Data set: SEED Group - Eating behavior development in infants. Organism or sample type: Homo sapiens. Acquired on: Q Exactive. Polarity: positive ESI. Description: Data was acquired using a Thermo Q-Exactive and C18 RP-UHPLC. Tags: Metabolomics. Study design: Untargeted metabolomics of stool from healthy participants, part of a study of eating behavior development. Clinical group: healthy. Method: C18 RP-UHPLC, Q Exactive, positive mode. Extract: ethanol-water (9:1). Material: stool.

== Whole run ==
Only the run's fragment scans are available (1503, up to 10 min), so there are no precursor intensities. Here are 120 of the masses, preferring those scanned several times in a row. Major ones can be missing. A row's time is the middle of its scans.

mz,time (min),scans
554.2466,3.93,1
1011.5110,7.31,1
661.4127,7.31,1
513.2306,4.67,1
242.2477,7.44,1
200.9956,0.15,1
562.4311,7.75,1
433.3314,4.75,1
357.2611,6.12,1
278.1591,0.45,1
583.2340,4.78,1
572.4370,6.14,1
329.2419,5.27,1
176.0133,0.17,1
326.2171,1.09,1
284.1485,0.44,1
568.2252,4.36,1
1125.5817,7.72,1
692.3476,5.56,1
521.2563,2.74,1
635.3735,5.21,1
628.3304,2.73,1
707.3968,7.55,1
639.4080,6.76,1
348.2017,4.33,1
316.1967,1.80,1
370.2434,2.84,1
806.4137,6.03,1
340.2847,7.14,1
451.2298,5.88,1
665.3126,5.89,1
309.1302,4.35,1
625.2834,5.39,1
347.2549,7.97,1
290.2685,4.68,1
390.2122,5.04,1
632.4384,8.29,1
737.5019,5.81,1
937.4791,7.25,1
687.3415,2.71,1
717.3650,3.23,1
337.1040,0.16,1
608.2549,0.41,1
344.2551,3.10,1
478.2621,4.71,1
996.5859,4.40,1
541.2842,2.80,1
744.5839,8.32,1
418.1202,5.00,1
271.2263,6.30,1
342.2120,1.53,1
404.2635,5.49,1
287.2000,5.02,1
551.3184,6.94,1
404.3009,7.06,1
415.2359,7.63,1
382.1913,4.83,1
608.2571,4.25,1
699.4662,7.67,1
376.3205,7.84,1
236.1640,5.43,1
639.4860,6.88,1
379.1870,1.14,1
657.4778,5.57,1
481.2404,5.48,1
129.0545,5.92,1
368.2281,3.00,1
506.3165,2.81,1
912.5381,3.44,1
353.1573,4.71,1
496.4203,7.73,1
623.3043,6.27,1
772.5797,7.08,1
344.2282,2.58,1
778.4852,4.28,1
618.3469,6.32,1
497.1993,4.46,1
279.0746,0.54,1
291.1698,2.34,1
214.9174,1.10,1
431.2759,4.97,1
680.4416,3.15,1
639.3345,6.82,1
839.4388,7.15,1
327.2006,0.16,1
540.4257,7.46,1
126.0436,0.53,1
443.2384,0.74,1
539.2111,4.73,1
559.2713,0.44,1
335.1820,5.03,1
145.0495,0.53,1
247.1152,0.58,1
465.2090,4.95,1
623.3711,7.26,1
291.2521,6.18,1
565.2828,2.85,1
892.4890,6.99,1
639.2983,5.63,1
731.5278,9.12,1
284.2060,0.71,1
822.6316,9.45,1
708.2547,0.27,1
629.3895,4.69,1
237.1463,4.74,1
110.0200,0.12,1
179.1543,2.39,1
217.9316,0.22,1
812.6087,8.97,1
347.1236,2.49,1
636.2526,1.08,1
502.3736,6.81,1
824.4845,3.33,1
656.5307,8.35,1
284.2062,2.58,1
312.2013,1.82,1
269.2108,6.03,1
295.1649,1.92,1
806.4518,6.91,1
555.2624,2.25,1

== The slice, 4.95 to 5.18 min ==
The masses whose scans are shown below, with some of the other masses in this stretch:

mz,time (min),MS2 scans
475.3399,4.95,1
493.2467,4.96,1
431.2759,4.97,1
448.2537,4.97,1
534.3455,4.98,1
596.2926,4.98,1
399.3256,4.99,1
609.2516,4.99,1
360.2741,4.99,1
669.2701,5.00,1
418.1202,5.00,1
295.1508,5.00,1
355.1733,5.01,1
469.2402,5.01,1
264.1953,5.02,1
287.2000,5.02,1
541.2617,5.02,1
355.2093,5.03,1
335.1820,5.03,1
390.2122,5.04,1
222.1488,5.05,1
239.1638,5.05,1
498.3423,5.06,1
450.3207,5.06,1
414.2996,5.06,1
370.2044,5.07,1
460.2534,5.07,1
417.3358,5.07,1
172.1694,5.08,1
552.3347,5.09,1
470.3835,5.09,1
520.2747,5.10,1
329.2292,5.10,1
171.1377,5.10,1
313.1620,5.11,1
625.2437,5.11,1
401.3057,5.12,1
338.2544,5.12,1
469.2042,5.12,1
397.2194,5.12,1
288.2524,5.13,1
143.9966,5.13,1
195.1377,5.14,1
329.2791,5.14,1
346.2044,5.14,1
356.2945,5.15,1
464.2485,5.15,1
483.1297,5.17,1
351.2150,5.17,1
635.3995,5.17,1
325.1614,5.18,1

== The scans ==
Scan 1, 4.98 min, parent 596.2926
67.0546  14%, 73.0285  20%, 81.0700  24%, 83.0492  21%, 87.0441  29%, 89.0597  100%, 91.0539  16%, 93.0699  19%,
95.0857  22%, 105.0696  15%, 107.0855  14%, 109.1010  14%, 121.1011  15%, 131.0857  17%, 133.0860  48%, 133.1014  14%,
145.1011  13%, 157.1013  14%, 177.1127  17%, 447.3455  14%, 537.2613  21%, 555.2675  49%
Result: Small ions: 95.0857 C7H11+, 89.0597 C4H9O2+, 87.0441 C4H7O2+, 81.0700 C6H9+, 73.0285 C3H5O2+. Commonly read as 89.0597 (polyethylene glycol unit), though other structures fit. Tentative formulas, best first: C26H46NO14+, score 0.35.

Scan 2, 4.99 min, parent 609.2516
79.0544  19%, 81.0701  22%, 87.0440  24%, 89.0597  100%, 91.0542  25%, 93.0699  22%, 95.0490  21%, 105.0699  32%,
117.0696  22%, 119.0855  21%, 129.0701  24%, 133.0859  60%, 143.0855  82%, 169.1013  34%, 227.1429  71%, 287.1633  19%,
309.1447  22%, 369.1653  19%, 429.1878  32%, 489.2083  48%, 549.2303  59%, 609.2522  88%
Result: Losses from the precursor: C2H4O2 to 549.2303, C6H12O6 to 429.1878. Likely formula C28H42O13 ([M+Na]+, ion C28H42NaO13+). Confidence 0.80.

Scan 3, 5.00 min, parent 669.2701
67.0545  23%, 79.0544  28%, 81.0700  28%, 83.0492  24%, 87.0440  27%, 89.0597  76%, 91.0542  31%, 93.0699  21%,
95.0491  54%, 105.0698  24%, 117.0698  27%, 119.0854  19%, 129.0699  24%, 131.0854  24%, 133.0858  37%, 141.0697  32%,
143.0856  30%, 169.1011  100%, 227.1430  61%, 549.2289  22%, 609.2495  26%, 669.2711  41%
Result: Losses from the precursor: C2H4O2 to 609.2495. Best ion formula, uncertain: C30H46NaO15+. This ion alone may not settle the call. Confidence 0.53.

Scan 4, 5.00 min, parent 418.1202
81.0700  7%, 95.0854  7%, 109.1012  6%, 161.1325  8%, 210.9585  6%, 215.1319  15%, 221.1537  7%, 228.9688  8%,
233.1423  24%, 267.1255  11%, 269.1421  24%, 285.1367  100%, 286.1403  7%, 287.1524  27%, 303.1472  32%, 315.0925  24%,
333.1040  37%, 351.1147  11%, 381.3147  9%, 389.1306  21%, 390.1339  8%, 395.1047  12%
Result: Small ions: 161.1325 C12H17+, 109.1012 C8H13+, 95.0854 C7H11+, 81.0700 C6H9+.

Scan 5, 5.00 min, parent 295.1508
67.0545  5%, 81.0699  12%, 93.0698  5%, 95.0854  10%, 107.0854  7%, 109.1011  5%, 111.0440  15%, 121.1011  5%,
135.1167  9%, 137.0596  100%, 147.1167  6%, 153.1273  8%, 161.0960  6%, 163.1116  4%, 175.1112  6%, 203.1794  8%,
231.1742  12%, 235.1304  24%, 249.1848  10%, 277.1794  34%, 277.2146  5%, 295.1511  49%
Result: Losses from the precursor: C2H4O2 to 235.1304. Likely formula C14H24O5 ([M+Na]+, ion C14H24NaO5+). Confidence 0.76.

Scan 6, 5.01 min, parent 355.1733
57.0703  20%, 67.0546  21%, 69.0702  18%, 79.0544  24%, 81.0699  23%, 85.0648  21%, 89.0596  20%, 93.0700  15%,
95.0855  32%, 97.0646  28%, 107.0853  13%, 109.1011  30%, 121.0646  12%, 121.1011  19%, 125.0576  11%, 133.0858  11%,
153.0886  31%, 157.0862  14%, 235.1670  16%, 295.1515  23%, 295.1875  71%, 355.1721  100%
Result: The ion is C16H28NaO7+. This ion alone may not settle the call. Confidence 0.92.

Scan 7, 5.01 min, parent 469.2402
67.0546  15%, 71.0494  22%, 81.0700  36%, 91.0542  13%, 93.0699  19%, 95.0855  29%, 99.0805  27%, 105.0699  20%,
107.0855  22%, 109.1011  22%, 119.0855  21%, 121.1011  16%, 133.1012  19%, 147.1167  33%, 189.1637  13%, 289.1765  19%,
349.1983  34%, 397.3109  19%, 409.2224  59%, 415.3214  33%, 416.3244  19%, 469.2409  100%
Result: Losses from the precursor: C6H12O6 to 289.1765. Best ion formula, uncertain: C22H38NaO9+. This ion alone may not settle the call. Confidence 0.50.

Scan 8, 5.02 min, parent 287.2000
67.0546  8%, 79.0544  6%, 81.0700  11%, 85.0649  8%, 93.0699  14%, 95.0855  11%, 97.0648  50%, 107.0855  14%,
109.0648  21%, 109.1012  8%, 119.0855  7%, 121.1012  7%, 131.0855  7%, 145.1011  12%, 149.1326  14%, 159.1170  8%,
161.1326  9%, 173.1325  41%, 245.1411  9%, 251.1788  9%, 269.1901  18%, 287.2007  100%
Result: Likely formula C19H26O2 ([M+H]+, ion C19H27O2+). Confidence 0.92. Class: Steroids and steroid derivatives.
Ranked candidates for C19H26O2 [M+H]+: CC12CCC3C(CCC4=CC(=O)CCC43C)C1=CCC2O, p=45%; CC1CC2=CC(=O)CCC2C2CCC3(C)C(=O)CCC3C12, p=5%; CC1CC2C(CCC3(C)C(=O)CCC23)C2CCC(=O)C=C12, p=4%; none of these, p=46%

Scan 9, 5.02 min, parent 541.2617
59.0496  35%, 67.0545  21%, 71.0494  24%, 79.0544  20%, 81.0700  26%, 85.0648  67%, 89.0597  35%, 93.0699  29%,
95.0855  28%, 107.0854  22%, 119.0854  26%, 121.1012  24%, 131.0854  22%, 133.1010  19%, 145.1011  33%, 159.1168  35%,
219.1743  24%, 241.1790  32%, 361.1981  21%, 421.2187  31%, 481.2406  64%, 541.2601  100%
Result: Losses from the precursor: C2H4O2 to 481.2406, C6H12O6 to 361.1981. Small ions: 159.1168 C12H15+, 145.1011 C11H13+, 93.0699 C7H9+, 89.0597 C4H9O2+, 59.0496 C3H7O+. Commonly read as 89.0597 (polyethylene glycol unit), though other structures fit. Tentative formulas, best first: C25H42NaO11+, score 0.21.

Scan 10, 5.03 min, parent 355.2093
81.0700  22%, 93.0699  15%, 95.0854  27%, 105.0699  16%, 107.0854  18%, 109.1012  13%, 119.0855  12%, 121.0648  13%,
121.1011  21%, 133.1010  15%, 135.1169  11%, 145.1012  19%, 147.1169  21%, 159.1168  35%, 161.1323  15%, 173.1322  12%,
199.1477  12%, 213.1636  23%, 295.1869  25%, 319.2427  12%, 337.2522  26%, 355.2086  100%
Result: Small ions: 159.1168 C12H15+, 147.1169 C11H15+, 145.1012 C11H13+, 95.0854 C7H11+, 81.0700 C6H9+.

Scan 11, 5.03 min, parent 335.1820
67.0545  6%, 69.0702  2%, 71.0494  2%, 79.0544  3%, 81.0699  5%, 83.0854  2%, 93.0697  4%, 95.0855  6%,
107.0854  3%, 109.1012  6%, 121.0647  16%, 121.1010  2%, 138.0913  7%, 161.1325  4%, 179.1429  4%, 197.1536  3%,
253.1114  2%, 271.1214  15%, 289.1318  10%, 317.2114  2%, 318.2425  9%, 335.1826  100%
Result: Likely formula C17H28O5 ([M+Na]+, ion C17H28NaO5+). This ion alone may not settle the call. Confidence 0.77.

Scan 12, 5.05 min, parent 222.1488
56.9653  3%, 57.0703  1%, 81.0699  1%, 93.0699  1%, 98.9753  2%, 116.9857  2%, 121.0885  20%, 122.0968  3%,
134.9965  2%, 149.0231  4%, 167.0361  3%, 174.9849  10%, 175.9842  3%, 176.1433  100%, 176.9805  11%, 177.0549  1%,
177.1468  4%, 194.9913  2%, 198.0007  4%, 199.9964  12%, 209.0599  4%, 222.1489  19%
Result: Losses from the precursor: CH2O2 to 176.1433. Best ion formula, uncertain: C13H20NO2+. The call may need more than this one scan. Confidence 0.57.

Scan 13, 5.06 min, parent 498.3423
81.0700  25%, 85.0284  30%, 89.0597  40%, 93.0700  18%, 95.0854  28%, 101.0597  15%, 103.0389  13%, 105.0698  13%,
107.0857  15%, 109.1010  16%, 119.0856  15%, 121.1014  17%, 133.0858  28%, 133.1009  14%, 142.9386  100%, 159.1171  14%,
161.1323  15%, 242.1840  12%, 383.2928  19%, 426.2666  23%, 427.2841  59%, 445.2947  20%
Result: Likely formula C27H44O7 ([M+NH4]+, ion C27H48NO7+). A better scan would help confirm this. Confidence 0.79.
Ranked candidates for C27H44O7 [M+NH4]+: CCOC(=O)OC1CCC2(C)C(C1)CC(O)C1C2CC(O)C2(C)C(C(C)CCC(=O)O)CCC12, p=23%; CCOC(=O)OC(=O)CCC(C)C1CCC2C3C(O)CC4CC(O)CCC4(C)C3CC(O)C12C, p=6%; CC(O)C(=O)OC1CCC2(C)C(C1)CC(O)C1C2CC(O)C2(C)C(C(C)CCC(=O)O)CCC12 (in silico), p=4%; COC(=O)COC(=O)CCC(C)C1CCC2C3C(O)CC4CC(O)CCC4(C)C3CC(O)C12C, p=3%; none of these, p=64%

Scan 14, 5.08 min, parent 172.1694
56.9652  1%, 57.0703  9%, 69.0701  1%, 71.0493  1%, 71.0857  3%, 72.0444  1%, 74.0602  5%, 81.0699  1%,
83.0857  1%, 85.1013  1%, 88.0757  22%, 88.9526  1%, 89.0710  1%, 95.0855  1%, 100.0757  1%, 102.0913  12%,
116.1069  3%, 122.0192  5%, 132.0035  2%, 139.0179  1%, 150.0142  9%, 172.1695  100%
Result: Losses from the precursor: C4H8 to 116.1069. [M+H]+ of C10H21NO, probably Decanamide, CCCCCCCCCC(N)=O. Confidence 0.72.
Ranked candidates for C10H21NO [M+H]+: Decanamide, CCCCCCCCCC(N)=O, p=72%; none of these, p=28%

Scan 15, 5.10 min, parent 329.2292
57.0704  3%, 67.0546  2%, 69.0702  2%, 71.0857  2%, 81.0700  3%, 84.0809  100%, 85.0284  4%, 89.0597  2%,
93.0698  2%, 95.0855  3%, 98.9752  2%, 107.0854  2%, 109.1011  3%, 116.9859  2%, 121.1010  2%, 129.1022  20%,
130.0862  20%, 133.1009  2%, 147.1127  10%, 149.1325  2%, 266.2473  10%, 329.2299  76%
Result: Small ions: 84.0809 C5H10N+. Commonly read as 84.0809 (lysine or pipecolate immonium), though other structures fit.

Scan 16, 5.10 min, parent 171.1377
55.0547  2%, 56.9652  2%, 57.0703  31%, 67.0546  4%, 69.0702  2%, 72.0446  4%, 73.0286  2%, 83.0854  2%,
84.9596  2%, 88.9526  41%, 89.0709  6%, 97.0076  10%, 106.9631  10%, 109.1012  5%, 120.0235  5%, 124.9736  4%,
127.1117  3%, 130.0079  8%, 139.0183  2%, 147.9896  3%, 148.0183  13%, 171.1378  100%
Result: The ion is C10H19O2+.

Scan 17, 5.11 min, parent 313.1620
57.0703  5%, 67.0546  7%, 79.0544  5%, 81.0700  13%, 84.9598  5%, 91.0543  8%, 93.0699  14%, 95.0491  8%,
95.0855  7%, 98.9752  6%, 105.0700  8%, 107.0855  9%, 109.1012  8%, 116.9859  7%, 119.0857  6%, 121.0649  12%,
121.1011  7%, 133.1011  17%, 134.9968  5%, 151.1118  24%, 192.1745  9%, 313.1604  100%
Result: Best ion formula, uncertain: C14H26NaO6+. Confidence 0.59.

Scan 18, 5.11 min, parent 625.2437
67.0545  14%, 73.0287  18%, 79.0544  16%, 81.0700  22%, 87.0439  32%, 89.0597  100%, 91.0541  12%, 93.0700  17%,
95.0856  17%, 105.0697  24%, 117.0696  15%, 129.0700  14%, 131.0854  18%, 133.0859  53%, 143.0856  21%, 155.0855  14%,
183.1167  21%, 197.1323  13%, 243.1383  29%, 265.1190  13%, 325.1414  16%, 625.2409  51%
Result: Small ions: 143.0856 C11H11+, 105.0697 C8H9+, 89.0597 C4H9O2+, 87.0439 C4H7O2+, 81.0700 C6H9+. Commonly read as 89.0597 (polyethylene glycol unit), though other structures fit. Tentative formulas, best first: C28H42NaO14+, score 0.15.

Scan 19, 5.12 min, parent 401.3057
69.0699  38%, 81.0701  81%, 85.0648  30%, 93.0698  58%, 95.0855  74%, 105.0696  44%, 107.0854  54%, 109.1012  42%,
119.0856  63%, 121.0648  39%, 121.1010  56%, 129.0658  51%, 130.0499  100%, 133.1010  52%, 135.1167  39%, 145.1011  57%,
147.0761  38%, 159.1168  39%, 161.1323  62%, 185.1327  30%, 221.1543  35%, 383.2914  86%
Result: Best ion formula, uncertain: C26H41O3+. Confidence 0.84.
Ranked candidates: Maxacalcitol, C=C1C(=CC=C2CCCC3(C)C2CCC3C(C)OCCC(C)(C)O)CC(O)CC1O as [M+H-H2O]+, p=26%; Inecalcitol, CC(CC#CC(C)(C)O)C1CCC2C(=CC=C3CC(O)CC(O)C3)CCCC21C as [M+H]+, p=11%; none of these, p=63%

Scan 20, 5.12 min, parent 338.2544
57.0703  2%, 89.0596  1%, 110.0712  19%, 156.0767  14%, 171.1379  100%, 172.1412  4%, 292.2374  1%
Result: Unknown.

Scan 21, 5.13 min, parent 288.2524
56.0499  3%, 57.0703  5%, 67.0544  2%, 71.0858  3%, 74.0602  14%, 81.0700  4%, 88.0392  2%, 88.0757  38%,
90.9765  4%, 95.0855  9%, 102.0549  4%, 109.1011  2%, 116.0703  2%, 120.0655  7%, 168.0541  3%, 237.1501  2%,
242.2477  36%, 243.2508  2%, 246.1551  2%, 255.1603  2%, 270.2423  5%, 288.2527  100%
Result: Losses from the precursor: H2O to 270.2423, CH2O2 to 242.2477. Likely formula C16H33NO3 ([M+H]+, ion C16H34NO3+). Confidence 0.94.
Ranked candidates for C16H33NO3 [M+H]+: 2-[dodecyl(2-hydroxyethyl)amino]acetic acid, CCCCCCCCCCCCN(CCO)CC(=O)O, p=25%; none of these, p=75%

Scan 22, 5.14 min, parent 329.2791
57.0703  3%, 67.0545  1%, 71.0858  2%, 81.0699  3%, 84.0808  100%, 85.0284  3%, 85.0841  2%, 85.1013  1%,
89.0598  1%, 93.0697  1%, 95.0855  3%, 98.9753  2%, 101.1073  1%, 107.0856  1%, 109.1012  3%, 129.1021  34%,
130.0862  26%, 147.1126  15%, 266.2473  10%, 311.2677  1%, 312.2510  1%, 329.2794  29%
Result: Level 2: Lys-C12:0 | C18H36N2O3 | [M+H]+ | CCCCCCCCCCCC(=O)NC(CCCCN)C(=O)O Chain isomers are possible.

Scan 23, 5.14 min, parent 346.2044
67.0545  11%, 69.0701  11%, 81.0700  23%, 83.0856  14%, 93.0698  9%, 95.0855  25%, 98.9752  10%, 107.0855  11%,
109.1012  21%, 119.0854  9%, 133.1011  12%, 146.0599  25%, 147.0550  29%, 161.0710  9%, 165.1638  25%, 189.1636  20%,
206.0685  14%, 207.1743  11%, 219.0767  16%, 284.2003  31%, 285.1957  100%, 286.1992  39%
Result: Best ion formula, uncertain: C17H32NO4S+. A better scan would help confirm this.

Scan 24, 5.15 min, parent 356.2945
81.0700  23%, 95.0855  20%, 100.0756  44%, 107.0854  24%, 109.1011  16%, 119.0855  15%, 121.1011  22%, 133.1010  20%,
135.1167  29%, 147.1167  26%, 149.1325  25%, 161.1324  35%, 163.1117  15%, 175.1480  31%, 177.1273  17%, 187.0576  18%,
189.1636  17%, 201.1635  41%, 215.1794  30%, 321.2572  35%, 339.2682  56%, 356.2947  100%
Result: The ion is C24H38NO+. Confidence 0.99.

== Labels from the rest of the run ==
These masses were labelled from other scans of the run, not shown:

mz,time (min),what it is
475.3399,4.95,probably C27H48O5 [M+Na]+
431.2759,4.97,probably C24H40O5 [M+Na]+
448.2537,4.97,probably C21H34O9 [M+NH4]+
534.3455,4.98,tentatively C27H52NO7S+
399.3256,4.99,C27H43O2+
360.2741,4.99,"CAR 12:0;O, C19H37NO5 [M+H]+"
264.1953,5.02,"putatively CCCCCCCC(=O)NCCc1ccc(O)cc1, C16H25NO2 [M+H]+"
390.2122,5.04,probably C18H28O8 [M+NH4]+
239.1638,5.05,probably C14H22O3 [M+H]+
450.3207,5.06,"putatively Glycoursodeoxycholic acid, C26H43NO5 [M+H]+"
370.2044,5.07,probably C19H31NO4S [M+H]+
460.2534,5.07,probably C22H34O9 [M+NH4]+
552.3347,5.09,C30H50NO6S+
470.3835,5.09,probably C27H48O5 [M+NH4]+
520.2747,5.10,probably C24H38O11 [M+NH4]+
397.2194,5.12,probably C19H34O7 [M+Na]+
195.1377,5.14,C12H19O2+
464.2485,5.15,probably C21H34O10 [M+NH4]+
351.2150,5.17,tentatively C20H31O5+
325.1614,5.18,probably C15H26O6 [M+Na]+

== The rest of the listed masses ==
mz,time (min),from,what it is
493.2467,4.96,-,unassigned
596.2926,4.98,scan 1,unassigned
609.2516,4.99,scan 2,probably C28H42O13 [M+Na]+
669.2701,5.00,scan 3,tentatively C30H46NaO15+
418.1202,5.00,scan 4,unassigned
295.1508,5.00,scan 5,probably C14H24O5 [M+Na]+
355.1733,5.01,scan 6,probably C16H28NaO7+
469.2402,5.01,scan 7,tentatively C22H38NaO9+
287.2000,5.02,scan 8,probably C19H26O2 [M+H]+
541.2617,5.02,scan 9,unassigned
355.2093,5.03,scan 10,unassigned
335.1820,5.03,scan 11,probably C17H28O5 [M+Na]+
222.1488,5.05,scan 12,tentatively C13H20NO2+
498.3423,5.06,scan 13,probably C27H44O7 [M+NH4]+
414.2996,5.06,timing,probably [M+H-2H2O]+ of the molecule that gives 450.3207 (putatively Glycoursodeoxycholic acid)
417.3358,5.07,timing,probably [M+H-2H2O]+ of the molecule that gives 470.3835 (C27H48O5)
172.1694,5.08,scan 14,"likely Decanamide, C10H21NO [M+H]+"
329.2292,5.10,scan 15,unassigned
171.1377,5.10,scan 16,probably C10H19O2+
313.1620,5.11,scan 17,tentatively C14H26NaO6+
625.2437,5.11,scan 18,unassigned
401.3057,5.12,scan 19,tentatively C26H41O3+
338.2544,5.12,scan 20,unassigned
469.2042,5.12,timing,probably [M+Na]+ of the molecule that gives 464.2485 (C21H34O10)
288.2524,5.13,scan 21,probably C16H33NO3 [M+H]+
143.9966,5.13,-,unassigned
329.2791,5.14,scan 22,"putatively Lys-C12:0 or an isomer, C18H36N2O3 [M+H]+"
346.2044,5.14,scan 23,tentatively C17H32NO4S+
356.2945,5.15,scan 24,C24H38NO+
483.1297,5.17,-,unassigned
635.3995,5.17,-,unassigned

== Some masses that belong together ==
- At 5.06 min, 2 masses probably come from one molecule, putatively Glycoursodeoxycholic acid (C26H43NO5): 450.3207 [M+H]+ and 414.2996 [M+H-2H2O]+.
- At 5.09 min, 2 masses probably come from one molecule, C27H48O5: 470.3835 [M+NH4]+ and 417.3358 [M+H-2H2O]+.
- At 5.15 min, 2 masses probably come from one molecule, C21H34O10: 464.2485 [M+NH4]+ and 469.2042 [M+Na]+.